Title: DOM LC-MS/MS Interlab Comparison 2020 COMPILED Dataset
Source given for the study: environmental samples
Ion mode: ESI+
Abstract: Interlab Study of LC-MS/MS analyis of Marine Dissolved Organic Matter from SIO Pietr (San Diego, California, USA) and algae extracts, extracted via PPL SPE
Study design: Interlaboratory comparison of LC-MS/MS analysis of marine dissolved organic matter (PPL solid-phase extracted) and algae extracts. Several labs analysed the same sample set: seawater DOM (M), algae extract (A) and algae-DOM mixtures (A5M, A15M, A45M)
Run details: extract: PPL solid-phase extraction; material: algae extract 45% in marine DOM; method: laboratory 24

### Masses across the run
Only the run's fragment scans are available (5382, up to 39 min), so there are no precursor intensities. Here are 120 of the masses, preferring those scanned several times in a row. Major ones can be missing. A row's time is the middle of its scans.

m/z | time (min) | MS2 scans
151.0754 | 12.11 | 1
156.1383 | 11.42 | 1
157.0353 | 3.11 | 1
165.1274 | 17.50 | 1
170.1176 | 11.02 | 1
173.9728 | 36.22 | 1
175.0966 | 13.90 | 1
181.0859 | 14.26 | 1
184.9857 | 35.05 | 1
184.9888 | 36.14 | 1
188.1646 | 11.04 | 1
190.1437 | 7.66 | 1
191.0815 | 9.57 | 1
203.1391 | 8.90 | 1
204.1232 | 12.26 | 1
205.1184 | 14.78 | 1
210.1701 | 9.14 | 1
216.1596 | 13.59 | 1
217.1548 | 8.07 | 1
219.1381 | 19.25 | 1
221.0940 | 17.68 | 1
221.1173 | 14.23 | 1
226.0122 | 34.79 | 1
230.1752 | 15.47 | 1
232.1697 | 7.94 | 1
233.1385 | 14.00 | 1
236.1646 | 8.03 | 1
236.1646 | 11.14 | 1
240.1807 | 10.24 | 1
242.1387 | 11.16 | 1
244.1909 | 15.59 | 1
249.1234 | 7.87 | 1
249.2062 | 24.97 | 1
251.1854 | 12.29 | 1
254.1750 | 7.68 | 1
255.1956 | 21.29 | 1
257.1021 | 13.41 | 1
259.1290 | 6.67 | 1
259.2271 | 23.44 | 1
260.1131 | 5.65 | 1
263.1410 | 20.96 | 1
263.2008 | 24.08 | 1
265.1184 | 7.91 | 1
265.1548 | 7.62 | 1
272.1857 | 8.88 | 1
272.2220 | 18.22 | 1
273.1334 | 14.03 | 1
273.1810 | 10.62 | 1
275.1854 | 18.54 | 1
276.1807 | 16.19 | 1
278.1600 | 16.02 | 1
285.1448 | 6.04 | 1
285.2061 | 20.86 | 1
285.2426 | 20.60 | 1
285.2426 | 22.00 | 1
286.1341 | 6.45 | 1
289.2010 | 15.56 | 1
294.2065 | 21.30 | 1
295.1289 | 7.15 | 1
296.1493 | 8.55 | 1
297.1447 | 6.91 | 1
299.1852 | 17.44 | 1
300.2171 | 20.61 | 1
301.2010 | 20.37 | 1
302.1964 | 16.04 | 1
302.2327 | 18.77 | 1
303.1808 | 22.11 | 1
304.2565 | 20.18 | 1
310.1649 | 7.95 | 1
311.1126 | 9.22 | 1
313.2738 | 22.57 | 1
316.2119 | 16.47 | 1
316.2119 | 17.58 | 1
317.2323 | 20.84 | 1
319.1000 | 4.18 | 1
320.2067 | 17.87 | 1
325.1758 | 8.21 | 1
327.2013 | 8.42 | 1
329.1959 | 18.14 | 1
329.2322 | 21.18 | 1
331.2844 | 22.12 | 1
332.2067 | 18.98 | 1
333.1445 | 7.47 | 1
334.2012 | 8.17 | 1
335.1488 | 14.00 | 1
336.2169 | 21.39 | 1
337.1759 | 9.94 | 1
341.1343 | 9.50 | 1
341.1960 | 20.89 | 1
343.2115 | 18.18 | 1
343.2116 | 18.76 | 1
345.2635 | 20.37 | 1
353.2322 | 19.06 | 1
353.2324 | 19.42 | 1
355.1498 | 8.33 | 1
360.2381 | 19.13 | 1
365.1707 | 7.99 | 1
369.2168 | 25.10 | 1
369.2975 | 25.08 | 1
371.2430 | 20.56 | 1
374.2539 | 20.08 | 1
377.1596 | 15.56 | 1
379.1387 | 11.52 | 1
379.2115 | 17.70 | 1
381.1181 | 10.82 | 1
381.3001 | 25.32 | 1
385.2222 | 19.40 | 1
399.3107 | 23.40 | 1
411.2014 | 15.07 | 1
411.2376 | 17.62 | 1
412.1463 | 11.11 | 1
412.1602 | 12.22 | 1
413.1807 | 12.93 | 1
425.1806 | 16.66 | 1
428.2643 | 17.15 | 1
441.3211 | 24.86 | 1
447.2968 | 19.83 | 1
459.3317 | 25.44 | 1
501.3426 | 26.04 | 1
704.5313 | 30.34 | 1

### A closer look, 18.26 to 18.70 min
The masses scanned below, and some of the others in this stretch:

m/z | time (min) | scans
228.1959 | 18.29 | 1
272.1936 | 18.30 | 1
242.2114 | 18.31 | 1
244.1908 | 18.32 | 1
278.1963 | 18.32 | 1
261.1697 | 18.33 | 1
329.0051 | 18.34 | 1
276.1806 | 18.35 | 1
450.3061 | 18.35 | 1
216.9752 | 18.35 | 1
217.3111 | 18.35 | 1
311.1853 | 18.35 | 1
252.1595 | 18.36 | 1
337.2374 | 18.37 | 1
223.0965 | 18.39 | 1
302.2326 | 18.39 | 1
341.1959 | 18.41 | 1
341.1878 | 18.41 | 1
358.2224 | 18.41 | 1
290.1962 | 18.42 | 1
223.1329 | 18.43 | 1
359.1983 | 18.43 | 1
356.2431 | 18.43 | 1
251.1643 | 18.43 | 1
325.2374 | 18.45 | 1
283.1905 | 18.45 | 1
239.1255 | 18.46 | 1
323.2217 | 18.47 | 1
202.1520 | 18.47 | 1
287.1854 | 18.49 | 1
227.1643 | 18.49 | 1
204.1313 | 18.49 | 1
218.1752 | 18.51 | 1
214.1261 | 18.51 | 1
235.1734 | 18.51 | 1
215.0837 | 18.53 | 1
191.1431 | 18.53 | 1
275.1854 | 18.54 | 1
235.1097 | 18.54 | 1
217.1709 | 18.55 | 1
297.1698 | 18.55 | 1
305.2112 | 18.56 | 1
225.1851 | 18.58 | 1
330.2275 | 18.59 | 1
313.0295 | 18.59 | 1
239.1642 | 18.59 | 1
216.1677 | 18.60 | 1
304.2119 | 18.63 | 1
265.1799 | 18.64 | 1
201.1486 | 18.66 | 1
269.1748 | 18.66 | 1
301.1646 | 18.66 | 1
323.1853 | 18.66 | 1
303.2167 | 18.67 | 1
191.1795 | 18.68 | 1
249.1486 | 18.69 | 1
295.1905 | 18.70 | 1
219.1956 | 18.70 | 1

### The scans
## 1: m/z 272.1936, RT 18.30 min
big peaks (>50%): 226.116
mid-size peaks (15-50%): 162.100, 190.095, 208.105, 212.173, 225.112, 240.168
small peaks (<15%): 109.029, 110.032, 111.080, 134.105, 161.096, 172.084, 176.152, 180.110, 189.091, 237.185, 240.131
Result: Neutral losses: CH4O to 240.168, C2H4O2 to 212.173.

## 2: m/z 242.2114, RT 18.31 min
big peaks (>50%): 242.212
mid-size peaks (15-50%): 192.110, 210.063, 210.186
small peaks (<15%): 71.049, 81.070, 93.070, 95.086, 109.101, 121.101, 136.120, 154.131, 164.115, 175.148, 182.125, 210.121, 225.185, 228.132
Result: Ion formula probably C14H28NO2+. This spectrum alone may not be enough to confirm it.

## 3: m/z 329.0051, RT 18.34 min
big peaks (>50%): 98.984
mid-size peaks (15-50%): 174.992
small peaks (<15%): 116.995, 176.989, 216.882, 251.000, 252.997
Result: Candidate ion formulas, none certain: C6H11N4O8P2+, score 0.09; C8H11Cl2N4O6+, score 0.09.

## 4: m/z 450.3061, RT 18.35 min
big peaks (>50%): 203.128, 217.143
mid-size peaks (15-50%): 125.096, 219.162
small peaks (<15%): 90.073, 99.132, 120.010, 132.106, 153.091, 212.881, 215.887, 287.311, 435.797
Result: C22H44NO8+; most likely C11H20O4 as [2M+NH4]+. No structure assigned. This ion alone may not settle the call.
Peak formulas, by exact mass:
  m/z 219.162 C14H21NO+•
  m/z 217.143 C11H21O4+
  m/z 203.128 C10H19O4+
  m/z 153.091 C9H13O2+
  m/z 125.096 C8H13O+

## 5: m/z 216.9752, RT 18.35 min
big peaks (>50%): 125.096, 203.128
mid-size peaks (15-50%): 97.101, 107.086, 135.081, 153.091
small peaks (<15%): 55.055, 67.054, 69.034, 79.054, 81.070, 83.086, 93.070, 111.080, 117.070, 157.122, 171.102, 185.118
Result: Not annotated.

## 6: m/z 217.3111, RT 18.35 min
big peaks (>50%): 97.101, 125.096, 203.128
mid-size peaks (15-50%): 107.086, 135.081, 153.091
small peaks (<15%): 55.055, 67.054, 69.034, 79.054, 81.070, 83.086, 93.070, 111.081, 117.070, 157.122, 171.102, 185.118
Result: Unassigned.

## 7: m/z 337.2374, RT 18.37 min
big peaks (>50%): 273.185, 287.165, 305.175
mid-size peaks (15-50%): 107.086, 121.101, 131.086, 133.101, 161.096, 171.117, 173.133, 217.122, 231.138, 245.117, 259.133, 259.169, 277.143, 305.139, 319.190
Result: C20H33O4+; most likely C20H32O4 as [M+H]+. No structure assigned.
Peak formulas, by exact mass:
  m/z 273.185 C18H25O2+
  m/z 259.169 C17H23O2+
  m/z 173.133 C13H17+
  m/z 171.117 C13H15+
  m/z 161.096 C11H13O+
  m/z 133.101 C10H13+
  m/z 131.086 C10H11+
  m/z 121.101 C9H13+
  m/z 107.086 C8H11+

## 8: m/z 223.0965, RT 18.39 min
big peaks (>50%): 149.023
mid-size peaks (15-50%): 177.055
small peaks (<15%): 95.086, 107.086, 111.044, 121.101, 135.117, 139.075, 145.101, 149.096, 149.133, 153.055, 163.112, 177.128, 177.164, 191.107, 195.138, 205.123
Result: Tentatively Diethyl phthalate, CCOC(=O)c1ccccc1C(=O)OCC or a related isomer (C12H14O4, [M+H]+).
Candidates for C12H14O4 [M+H]+, with the chance of each:
  0.23 Diethyl phthalate, CCOC(=O)c1ccccc1C(=O)OCC
  0.77 none of these
Peak formulas, by exact mass:
  m/z 177.055 C10H9O3+ loss of C2H6O
  m/z 153.055 C8H9O3+ loss of C4H6O
  m/z 149.096 C10H13O+ loss of C2H2O3
  m/z 149.023 C8H5O3+ loss of C4H10O
  m/z 145.101 C11H13+ loss of CH2O4
  m/z 139.075 C8H11O2+ loss of C4H4O2
  m/z 135.117 C10H15+ loss of C2O4
  m/z 121.101 C9H13+
  m/z 107.086 C8H11+
  m/z 95.086 C7H11+

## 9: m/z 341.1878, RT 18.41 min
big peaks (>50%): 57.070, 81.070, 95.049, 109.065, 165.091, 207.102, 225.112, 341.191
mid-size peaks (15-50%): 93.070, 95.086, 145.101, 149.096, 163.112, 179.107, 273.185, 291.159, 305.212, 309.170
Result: Candidate ion formulas, none certain: C18H30O4P+, score 0.68. If right, neutral C18H29O4P, [M+H]+. Assuming C18H30O4P+: peaks explained: 163.112 C11H15O+, 149.096 C10H13O+, 145.101 C11H13+, 109.065 C7H9O+, 95.086 C7H11+, 95.049 C6H7O+, 93.070 C7H9+, 81.070 C6H9+, 57.070 C4H9+.

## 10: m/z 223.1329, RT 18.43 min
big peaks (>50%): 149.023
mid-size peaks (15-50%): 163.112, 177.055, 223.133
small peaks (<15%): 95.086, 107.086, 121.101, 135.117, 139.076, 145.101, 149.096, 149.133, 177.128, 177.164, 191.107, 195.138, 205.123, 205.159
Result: C13H19O3+; most likely C13H18O3 as [M+H]+. No structure assigned. Some main peaks are unassigned, so the spectrum may be mixed.

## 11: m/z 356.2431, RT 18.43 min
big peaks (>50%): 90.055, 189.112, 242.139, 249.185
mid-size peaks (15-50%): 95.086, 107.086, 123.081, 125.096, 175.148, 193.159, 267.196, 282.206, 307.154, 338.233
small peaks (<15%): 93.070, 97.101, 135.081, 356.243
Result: C19H34NO5+; most likely C19H33NO5 as [M+H]+. No structure assigned.
Peak formulas, by exact mass:
  m/z 356.243 C19H34NO5+ (precursor)
  m/z 338.233 C19H32NO4+ loss of H2O
  m/z 282.206 C16H28NO3+ loss of C3H6O2
  m/z 267.196 C16H27O3+ loss of C3H7NO2
  m/z 249.185 C16H25O2+
  m/z 242.139 C12H20NO4+
  m/z 193.159 C13H21O+
  m/z 189.112 C9H17O4+
  m/z 175.148 C13H19+
  m/z 135.081 C9H11O+
  m/z 125.096 C8H13O+
  m/z 123.081 C8H11O+
  m/z 107.086 C8H11+
  m/z 97.101 C7H13+
  m/z 95.086 C7H11+
  m/z 93.070 C7H9+
  m/z 90.055 C3H8NO2+

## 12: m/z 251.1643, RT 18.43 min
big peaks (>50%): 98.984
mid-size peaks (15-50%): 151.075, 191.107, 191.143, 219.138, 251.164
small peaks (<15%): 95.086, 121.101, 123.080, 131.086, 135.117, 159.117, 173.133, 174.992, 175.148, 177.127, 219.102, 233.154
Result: C15H23O3+; most likely C15H22O3 as [M+H]+. No structure assigned.

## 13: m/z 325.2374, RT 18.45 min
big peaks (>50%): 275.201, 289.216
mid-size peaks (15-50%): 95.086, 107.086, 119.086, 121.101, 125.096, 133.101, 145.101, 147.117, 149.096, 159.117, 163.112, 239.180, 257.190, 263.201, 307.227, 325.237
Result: Composition C19H33O4+; not identified further.
Peak formulas, by exact mass:
  m/z 325.237 C19H33O4+ (precursor)
  m/z 307.227 C19H31O3+ loss of H2O
  m/z 289.216 C19H29O2+ loss of 2 H2O
  m/z 275.201 C18H27O2+
  m/z 263.201 C17H27O2+ loss of C2H6O2
  m/z 257.190 C18H25O+
  m/z 239.180 C18H23+
  m/z 163.112 C11H15O+
  m/z 159.117 C12H15+
  m/z 149.096 C10H13O+
  m/z 147.117 C11H15+
  m/z 145.101 C11H13+
  m/z 133.101 C10H13+
  m/z 125.096 C8H13O+
  m/z 121.101 C9H13+
  m/z 119.086 C9H11+
  m/z 107.086 C8H11+
  m/z 95.086 C7H11+

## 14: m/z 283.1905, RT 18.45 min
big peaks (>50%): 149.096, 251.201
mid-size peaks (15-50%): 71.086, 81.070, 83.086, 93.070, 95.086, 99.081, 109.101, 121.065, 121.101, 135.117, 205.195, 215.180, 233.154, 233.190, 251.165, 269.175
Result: Composition C16H27O4+; not identified further.
Peak formulas, by exact mass:
  m/z 269.175 C15H25O4+ loss of CH2
  m/z 251.165 C15H23O3+ loss of CH4O
  m/z 233.154 C15H21O2+
  m/z 205.195 C15H25+ loss of CH2O4
  m/z 149.096 C10H13O+
  m/z 135.117 C10H15+
  m/z 121.101 C9H13+
  m/z 121.065 C8H9O+
  m/z 109.101 C8H13+
  m/z 99.081 C6H11O+
  m/z 95.086 C7H11+
  m/z 93.070 C7H9+
  m/z 83.086 C6H11+
  m/z 81.070 C6H9+
  m/z 71.086 C5H11+

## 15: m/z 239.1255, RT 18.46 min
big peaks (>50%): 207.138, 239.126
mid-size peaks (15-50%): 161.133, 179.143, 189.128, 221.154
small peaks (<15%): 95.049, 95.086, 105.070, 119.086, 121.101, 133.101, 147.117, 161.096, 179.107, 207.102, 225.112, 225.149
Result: Ion formula probably C11H20NaO4+. Some main peaks are unassigned, so the spectrum may be mixed.

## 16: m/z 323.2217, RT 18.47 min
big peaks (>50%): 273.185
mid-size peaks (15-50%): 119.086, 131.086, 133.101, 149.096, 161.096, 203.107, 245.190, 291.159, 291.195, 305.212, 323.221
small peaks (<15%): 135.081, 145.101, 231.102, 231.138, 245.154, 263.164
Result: Composition C19H31O4+; not identified further.
Peak formulas, by exact mass:
  m/z 323.221 C19H31O4+ (precursor)
  m/z 305.212 C19H29O3+ loss of H2O
  m/z 291.195 C18H27O3+ loss of CH4O
  m/z 273.185 C18H25O2+
  m/z 263.164 C16H23O3+ loss of C3H8O
  m/z 245.190 C17H25O+ loss of C2H6O3
  m/z 245.154 C16H21O2+
  m/z 161.096 C11H13O+
  m/z 149.096 C10H13O+
  m/z 145.101 C11H13+
  m/z 135.081 C9H11O+
  m/z 133.101 C10H13+
  m/z 131.086 C10H11+
  m/z 119.086 C9H11+

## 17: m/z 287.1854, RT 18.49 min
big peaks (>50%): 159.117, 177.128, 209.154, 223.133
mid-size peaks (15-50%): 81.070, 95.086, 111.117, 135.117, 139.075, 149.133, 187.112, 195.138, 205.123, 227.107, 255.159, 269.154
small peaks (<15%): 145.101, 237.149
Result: C15H27O5+; most likely C15H26O5 as [M+H]+. No structure assigned.
Peak formulas, by exact mass:
  m/z 255.159 C14H23O4+ loss of CH4O
  m/z 237.149 C14H21O3+
  m/z 223.133 C13H19O3+
  m/z 209.154 C13H21O2+ loss of C2H6O3
  m/z 205.123 C13H17O2+
  m/z 195.138 C12H19O2+ loss of C3H8O3
  m/z 187.112 C13H15O+
  m/z 177.128 C12H17O+
  m/z 159.117 C12H15+
  m/z 149.133 C11H17+
  m/z 145.101 C11H13+
  m/z 139.075 C8H11O2+
  m/z 135.117 C10H15+
  m/z 111.117 C8H15+
  m/z 95.086 C7H11+
  m/z 81.070 C6H9+

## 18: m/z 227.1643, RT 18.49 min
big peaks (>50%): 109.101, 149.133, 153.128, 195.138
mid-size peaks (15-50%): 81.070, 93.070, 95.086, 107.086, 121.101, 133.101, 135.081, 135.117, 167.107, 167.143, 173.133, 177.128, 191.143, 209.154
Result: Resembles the [M+H]+ spectrum of Methyl jasmonate (CCC=CCC1C(=O)CCC1CC(=O)OC, m/z 225.1485); the precursor differs by +H2. Ion C13H23O3+, neutral C13H22O3. The link is tentative.
Peak formulas, by exact mass:
  m/z 209.154 C13H21O2+ loss of H2O
  m/z 195.138 C12H19O2+ loss of CH4O
  m/z 191.143 C13H19O+ loss of 2 H2O
  m/z 177.128 C12H17O+
  m/z 167.143 C11H19O+ loss of C2H4O2
  m/z 167.107 C10H15O2+ loss of C3H8O
  m/z 153.128 C10H17O+ loss of C3H6O2
  m/z 149.133 C11H17+ loss of C2H6O3
  m/z 135.117 C10H15+ loss of C3H8O3
  m/z 133.101 C10H13+
  m/z 121.101 C9H13+
  m/z 109.101 C8H13+
  m/z 107.086 C8H11+
  m/z 95.086 C7H11+
  m/z 93.070 C7H9+
  m/z 81.070 C6H9+

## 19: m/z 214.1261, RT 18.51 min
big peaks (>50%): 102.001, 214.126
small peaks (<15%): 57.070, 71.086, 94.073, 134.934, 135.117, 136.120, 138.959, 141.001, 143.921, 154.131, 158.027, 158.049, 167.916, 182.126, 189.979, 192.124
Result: Octhilinone, CCCCCCCCn1sccc1=O; C11H19NOS, [M+H]+. No standard was run.
Candidates for C11H19NOS [M+H]+, with the chance of each:
  0.96 Octhilinone, CCCCCCCCn1sccc1=O
  0.04 none of these
Peak formulas, by exact mass:
  m/z 214.126 C11H20NOS+ (precursor)
  m/z 102.001 C3H4NOS+
  m/z 71.086 C5H11+ (*CCCCC)
  m/z 57.070 C4H9+ (*CCCC)

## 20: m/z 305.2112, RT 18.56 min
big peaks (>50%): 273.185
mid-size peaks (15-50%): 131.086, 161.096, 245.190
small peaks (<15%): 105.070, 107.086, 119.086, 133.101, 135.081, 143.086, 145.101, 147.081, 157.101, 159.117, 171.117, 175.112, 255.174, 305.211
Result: Composition C19H29O3+; not identified further.
Peak formulas, by exact mass:
  m/z 305.211 C19H29O3+ (precursor)
  m/z 273.185 C18H25O2+ loss of CH4O
  m/z 255.174 C18H23O+
  m/z 245.190 C17H25O+ loss of C2H4O2
  m/z 175.112 C12H15O+
  m/z 171.117 C13H15+
  m/z 161.096 C11H13O+
  m/z 159.117 C12H15+
  m/z 157.101 C12H13+
  m/z 147.081 C10H11O+
  m/z 145.101 C11H13+
  m/z 143.086 C11H11+
  m/z 135.081 C9H11O+
  m/z 133.101 C10H13+
  m/z 131.086 C10H11+
  m/z 119.086 C9H11+
  m/z 107.086 C8H11+
  m/z 105.070 C8H9+

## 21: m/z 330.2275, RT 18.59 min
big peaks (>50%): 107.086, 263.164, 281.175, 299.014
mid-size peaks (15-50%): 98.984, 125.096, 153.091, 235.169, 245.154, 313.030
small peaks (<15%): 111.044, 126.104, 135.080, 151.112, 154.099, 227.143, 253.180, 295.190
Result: C17H32NO5+; most likely C17H28O5 as [M+NH4]+. No structure assigned.
Peak formulas, by exact mass:
  m/z 295.190 C17H27O4+ loss of H2O + NH3
  m/z 281.175 C16H25O4+
  m/z 263.164 C16H23O3+
  m/z 253.180 C15H25O3+ loss of C2H7NO2
  m/z 245.154 C16H21O2+
  m/z 235.169 C15H23O2+
  m/z 227.143 C16H19O+
  m/z 153.091 C9H13O2+
  m/z 151.112 C10H15O+
  m/z 135.080 C9H11O+
  m/z 125.096 C8H13O+
  m/z 111.044 C6H7O2+
  m/z 107.086 C8H11+

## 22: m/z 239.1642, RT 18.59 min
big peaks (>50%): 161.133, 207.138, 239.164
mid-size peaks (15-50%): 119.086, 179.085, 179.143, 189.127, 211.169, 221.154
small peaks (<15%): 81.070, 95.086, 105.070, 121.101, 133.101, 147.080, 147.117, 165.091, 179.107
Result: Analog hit: Methyl jasmonate | CCC=CCC1C(=O)CCC1CC(=O)OC | [M+H]+ | delta +14.0157 | +CH2. That gives C14H22O3 ([M+H]+). Treat the relationship as a lead only.
Peak formulas, by exact mass:
  m/z 239.164 C14H23O3+ (precursor)
  m/z 221.154 C14H21O2+ loss of H2O
  m/z 207.138 C13H19O2+ loss of CH4O
  m/z 189.127 C13H17O+
  m/z 179.143 C12H19O+ loss of C2H4O2
  m/z 179.107 C11H15O2+ loss of C3H8O
  m/z 165.091 C10H13O2+ loss of C4H10O
  m/z 161.133 C12H17+ loss of C2H6O3
  m/z 147.117 C11H15+ loss of C3H8O3
  m/z 133.101 C10H13+
  m/z 121.101 C9H13+
  m/z 119.086 C9H11+
  m/z 105.070 C8H9+
  m/z 95.086 C7H11+
  m/z 81.070 C6H9+

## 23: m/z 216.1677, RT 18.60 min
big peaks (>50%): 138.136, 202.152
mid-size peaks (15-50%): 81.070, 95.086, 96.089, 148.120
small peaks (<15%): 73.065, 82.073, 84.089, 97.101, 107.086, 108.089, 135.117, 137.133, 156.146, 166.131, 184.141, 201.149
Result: Composition C12H23O3+; not identified further. What was isolated is the M+1 isotope of that ion.

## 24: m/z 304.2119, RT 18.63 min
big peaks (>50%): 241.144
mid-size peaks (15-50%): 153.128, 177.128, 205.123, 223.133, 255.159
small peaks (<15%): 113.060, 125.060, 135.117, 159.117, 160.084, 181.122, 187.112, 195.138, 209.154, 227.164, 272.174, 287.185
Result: Composition C15H30NO5+; not identified further.
Peak formulas, by exact mass:
  m/z 287.185 C15H27O5+ loss of NH3
  m/z 255.159 C14H23O4+
  m/z 241.144 C13H21O4+
  m/z 223.133 C13H19O3+
  m/z 209.154 C13H21O2+
  m/z 205.123 C13H17O2+
  m/z 195.138 C12H19O2+
  m/z 187.112 C13H15O+
  m/z 177.128 C12H17O+
  m/z 159.117 C12H15+
  m/z 153.128 C10H17O+

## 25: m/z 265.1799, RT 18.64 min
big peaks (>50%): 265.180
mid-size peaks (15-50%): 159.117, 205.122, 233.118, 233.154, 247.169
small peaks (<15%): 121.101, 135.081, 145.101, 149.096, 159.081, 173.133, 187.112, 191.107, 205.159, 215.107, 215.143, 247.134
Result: Composition C16H25O3+; not identified further.
Peak formulas, by exact mass:
  m/z 265.180 C16H25O3+ (precursor)
  m/z 247.169 C16H23O2+ loss of H2O
  m/z 233.154 C15H21O2+ loss of CH4O
  m/z 215.143 C15H19O+
  m/z 205.159 C14H21O+ loss of C2H4O2
  m/z 205.122 C13H17O2+ loss of C3H8O
  m/z 191.107 C12H15O2+ loss of C4H10O
  m/z 187.112 C13H15O+
  m/z 173.133 C13H17+ loss of C3H8O3
  m/z 159.117 C12H15+
  m/z 149.096 C10H13O+
  m/z 145.101 C11H13+
  m/z 135.081 C9H11O+
  m/z 121.101 C9H13+

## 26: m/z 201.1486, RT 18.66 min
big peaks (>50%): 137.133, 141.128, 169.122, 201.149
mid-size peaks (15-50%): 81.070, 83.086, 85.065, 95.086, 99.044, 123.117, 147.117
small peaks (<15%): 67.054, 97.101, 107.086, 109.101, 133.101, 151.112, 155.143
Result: Composition C11H21O3+; not identified further. A better scan would help confirm this.
Peak formulas, by exact mass:
  m/z 201.149 C11H21O3+ (precursor)
  m/z 169.122 C10H17O2+ loss of CH4O
  m/z 155.143 C10H19O+ loss of CH2O2
  m/z 151.112 C10H15O+
  m/z 147.117 C11H15+ loss of 3 H2O
  m/z 141.128 C9H17O+ loss of C2H4O2
  m/z 137.133 C10H17+ loss of CH2O2 + H2O
  m/z 133.101 C10H13+
  m/z 123.117 C9H15+ loss of C2H6O3
  m/z 109.101 C8H13+ loss of C3H8O3
  m/z 107.086 C8H11+
  m/z 99.044 C5H7O2+
  m/z 97.101 C7H13+
  m/z 95.086 C7H11+
  m/z 85.065 C5H9O+
  m/z 83.086 C6H11+
  m/z 81.070 C6H9+
  m/z 67.054 C5H7+

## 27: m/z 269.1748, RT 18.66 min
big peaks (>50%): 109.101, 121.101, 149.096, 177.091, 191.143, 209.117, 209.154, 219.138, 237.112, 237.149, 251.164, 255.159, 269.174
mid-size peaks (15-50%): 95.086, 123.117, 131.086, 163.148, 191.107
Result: Composition C15H25O4+; not identified further.
Peak formulas, by exact mass:
  m/z 269.174 C15H25O4+ (precursor)
  m/z 255.159 C14H23O4+ loss of CH2
  m/z 251.164 C15H23O3+ loss of H2O
  m/z 237.149 C14H21O3+ loss of CH4O
  m/z 219.138 C14H19O2+
  m/z 209.154 C13H21O2+ loss of C2H4O2
  m/z 209.117 C12H17O3+ loss of C3H8O
  m/z 191.143 C13H19O+ loss of C2H6O3
  m/z 191.107 C12H15O2+
  m/z 163.148 C12H19+
  m/z 149.096 C10H13O+
  m/z 131.086 C10H11+
  m/z 123.117 C9H15+
  m/z 121.101 C9H13+
  m/z 109.101 C8H13+
  m/z 95.086 C7H11+

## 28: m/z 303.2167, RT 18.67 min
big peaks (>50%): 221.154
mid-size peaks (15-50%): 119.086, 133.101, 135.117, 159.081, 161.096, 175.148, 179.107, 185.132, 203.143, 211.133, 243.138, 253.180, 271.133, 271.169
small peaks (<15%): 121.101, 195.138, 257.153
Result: C16H31O5+; most likely C16H30O5 as [M+H]+. No structure assigned.
Candidates for C16H30O5 [M+H]+, with the chance of each:
  0.14 Plakortether F, CCC(CC1(C)CC(CC)C(OC)O1)C(O)CC(=O)OC
  0.04 dimethyl 3-hydroxytetradecanedioate, COC(=O)CCCCCCCCCCC(O)CC(=O)OC
  0.82 none of these
Peak formulas, by exact mass:
  m/z 253.180 C15H25O3+
  m/z 221.154 C14H21O2+
  m/z 203.143 C14H19O+
  m/z 185.132 C14H17+
  m/z 175.148 C13H19+
  m/z 161.096 C11H13O+
  m/z 159.081 C11H11O+
  m/z 135.117 C10H15+
  m/z 133.101 C10H13+
  m/z 121.101 C9H13+
  m/z 119.086 C9H11+

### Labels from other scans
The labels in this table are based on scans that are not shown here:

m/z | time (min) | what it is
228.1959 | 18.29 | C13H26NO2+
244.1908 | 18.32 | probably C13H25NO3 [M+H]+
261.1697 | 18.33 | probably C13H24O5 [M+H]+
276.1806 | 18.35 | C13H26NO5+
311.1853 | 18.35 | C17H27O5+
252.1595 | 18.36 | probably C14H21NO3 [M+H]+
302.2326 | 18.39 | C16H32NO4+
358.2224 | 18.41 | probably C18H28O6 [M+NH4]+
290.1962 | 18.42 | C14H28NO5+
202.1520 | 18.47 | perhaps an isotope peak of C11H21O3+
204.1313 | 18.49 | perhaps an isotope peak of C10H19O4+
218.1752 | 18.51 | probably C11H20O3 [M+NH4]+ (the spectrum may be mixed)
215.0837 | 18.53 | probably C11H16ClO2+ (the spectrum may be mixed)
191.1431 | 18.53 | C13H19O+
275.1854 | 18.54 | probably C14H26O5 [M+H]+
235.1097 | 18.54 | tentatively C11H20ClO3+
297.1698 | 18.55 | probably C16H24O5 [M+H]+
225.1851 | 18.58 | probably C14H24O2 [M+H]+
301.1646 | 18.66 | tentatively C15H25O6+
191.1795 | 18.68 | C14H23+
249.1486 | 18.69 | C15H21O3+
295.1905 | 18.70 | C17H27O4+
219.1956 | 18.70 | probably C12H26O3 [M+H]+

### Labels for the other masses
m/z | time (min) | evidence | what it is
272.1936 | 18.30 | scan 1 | unassigned
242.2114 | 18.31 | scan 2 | tentatively C14H28NO2+
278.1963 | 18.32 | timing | probably [M+NH4]+ of the molecule that gives 261.1697 (C13H24O5)
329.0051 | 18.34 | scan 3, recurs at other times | unassigned (perhaps background, or a peak's tail)
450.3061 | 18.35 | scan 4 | probably C11H20O4 [2M+NH4]+
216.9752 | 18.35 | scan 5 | unassigned
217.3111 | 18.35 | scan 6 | unassigned
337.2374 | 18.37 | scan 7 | probably C20H32O4 [M+H]+
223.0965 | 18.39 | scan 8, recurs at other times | tentatively Diethyl phthalate or an isomer, C12H14O4 [M+H]+, usually a lab contaminant (perhaps background, or a peak's tail)
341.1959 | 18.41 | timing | probably [M+H]+ of the molecule that gives 358.2224 (C18H28O6)
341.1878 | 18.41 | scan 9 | unassigned
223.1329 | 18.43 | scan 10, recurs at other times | probably C13H18O3 [M+H]+ (the spectrum may be mixed) (perhaps background, or a peak's tail)
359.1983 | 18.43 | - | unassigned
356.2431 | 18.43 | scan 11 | probably C19H33NO5 [M+H]+
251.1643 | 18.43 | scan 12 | probably C15H22O3 [M+H]+
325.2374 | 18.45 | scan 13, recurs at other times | C19H33O4+ (perhaps background, or a peak's tail)
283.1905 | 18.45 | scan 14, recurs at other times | C16H27O4+ (perhaps background, or a peak's tail)
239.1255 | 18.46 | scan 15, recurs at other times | tentatively C11H20NaO4+ (the spectrum may be mixed) (perhaps background, or a peak's tail)
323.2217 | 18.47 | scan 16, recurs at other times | C19H31O4+ (perhaps background, or a peak's tail)
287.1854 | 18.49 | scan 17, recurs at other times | probably C15H26O5 [M+H]+ (perhaps background, or a peak's tail)
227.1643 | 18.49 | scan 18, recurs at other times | probably C13H22O3 [M+H]+ (perhaps background, or a peak's tail)
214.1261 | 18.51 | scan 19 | Octhilinone, C11H19NOS [M+H]+, usually a lab contaminant
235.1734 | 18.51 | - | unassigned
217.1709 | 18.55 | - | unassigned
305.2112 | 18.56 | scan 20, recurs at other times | C19H29O3+ (perhaps background, or a peak's tail)
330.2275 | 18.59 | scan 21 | probably C17H28O5 [M+NH4]+
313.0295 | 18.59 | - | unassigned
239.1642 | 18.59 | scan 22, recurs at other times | probably C14H22O3 [M+H]+ (perhaps background, or a peak's tail)
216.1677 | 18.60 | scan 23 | perhaps an isotope peak of C12H23O3+
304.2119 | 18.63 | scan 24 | C15H30NO5+
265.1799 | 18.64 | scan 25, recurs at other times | C16H25O3+ (perhaps background, or a peak's tail)
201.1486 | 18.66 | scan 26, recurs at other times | probably C11H21O3+ (perhaps background, or a peak's tail)
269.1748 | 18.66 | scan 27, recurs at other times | C15H25O4+ (perhaps background, or a peak's tail)
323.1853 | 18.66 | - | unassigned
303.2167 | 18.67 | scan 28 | probably C16H30O5 [M+H]+

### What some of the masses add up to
- At 18.33 min, 2 masses probably come from one molecule, C13H24O5: 261.1697 [M+H]+ and 278.1963 [M+NH4]+.
- At 18.41 min, 2 masses probably come from one molecule, C18H28O6: 358.2224 [M+NH4]+ and 341.1959 [M+H]+.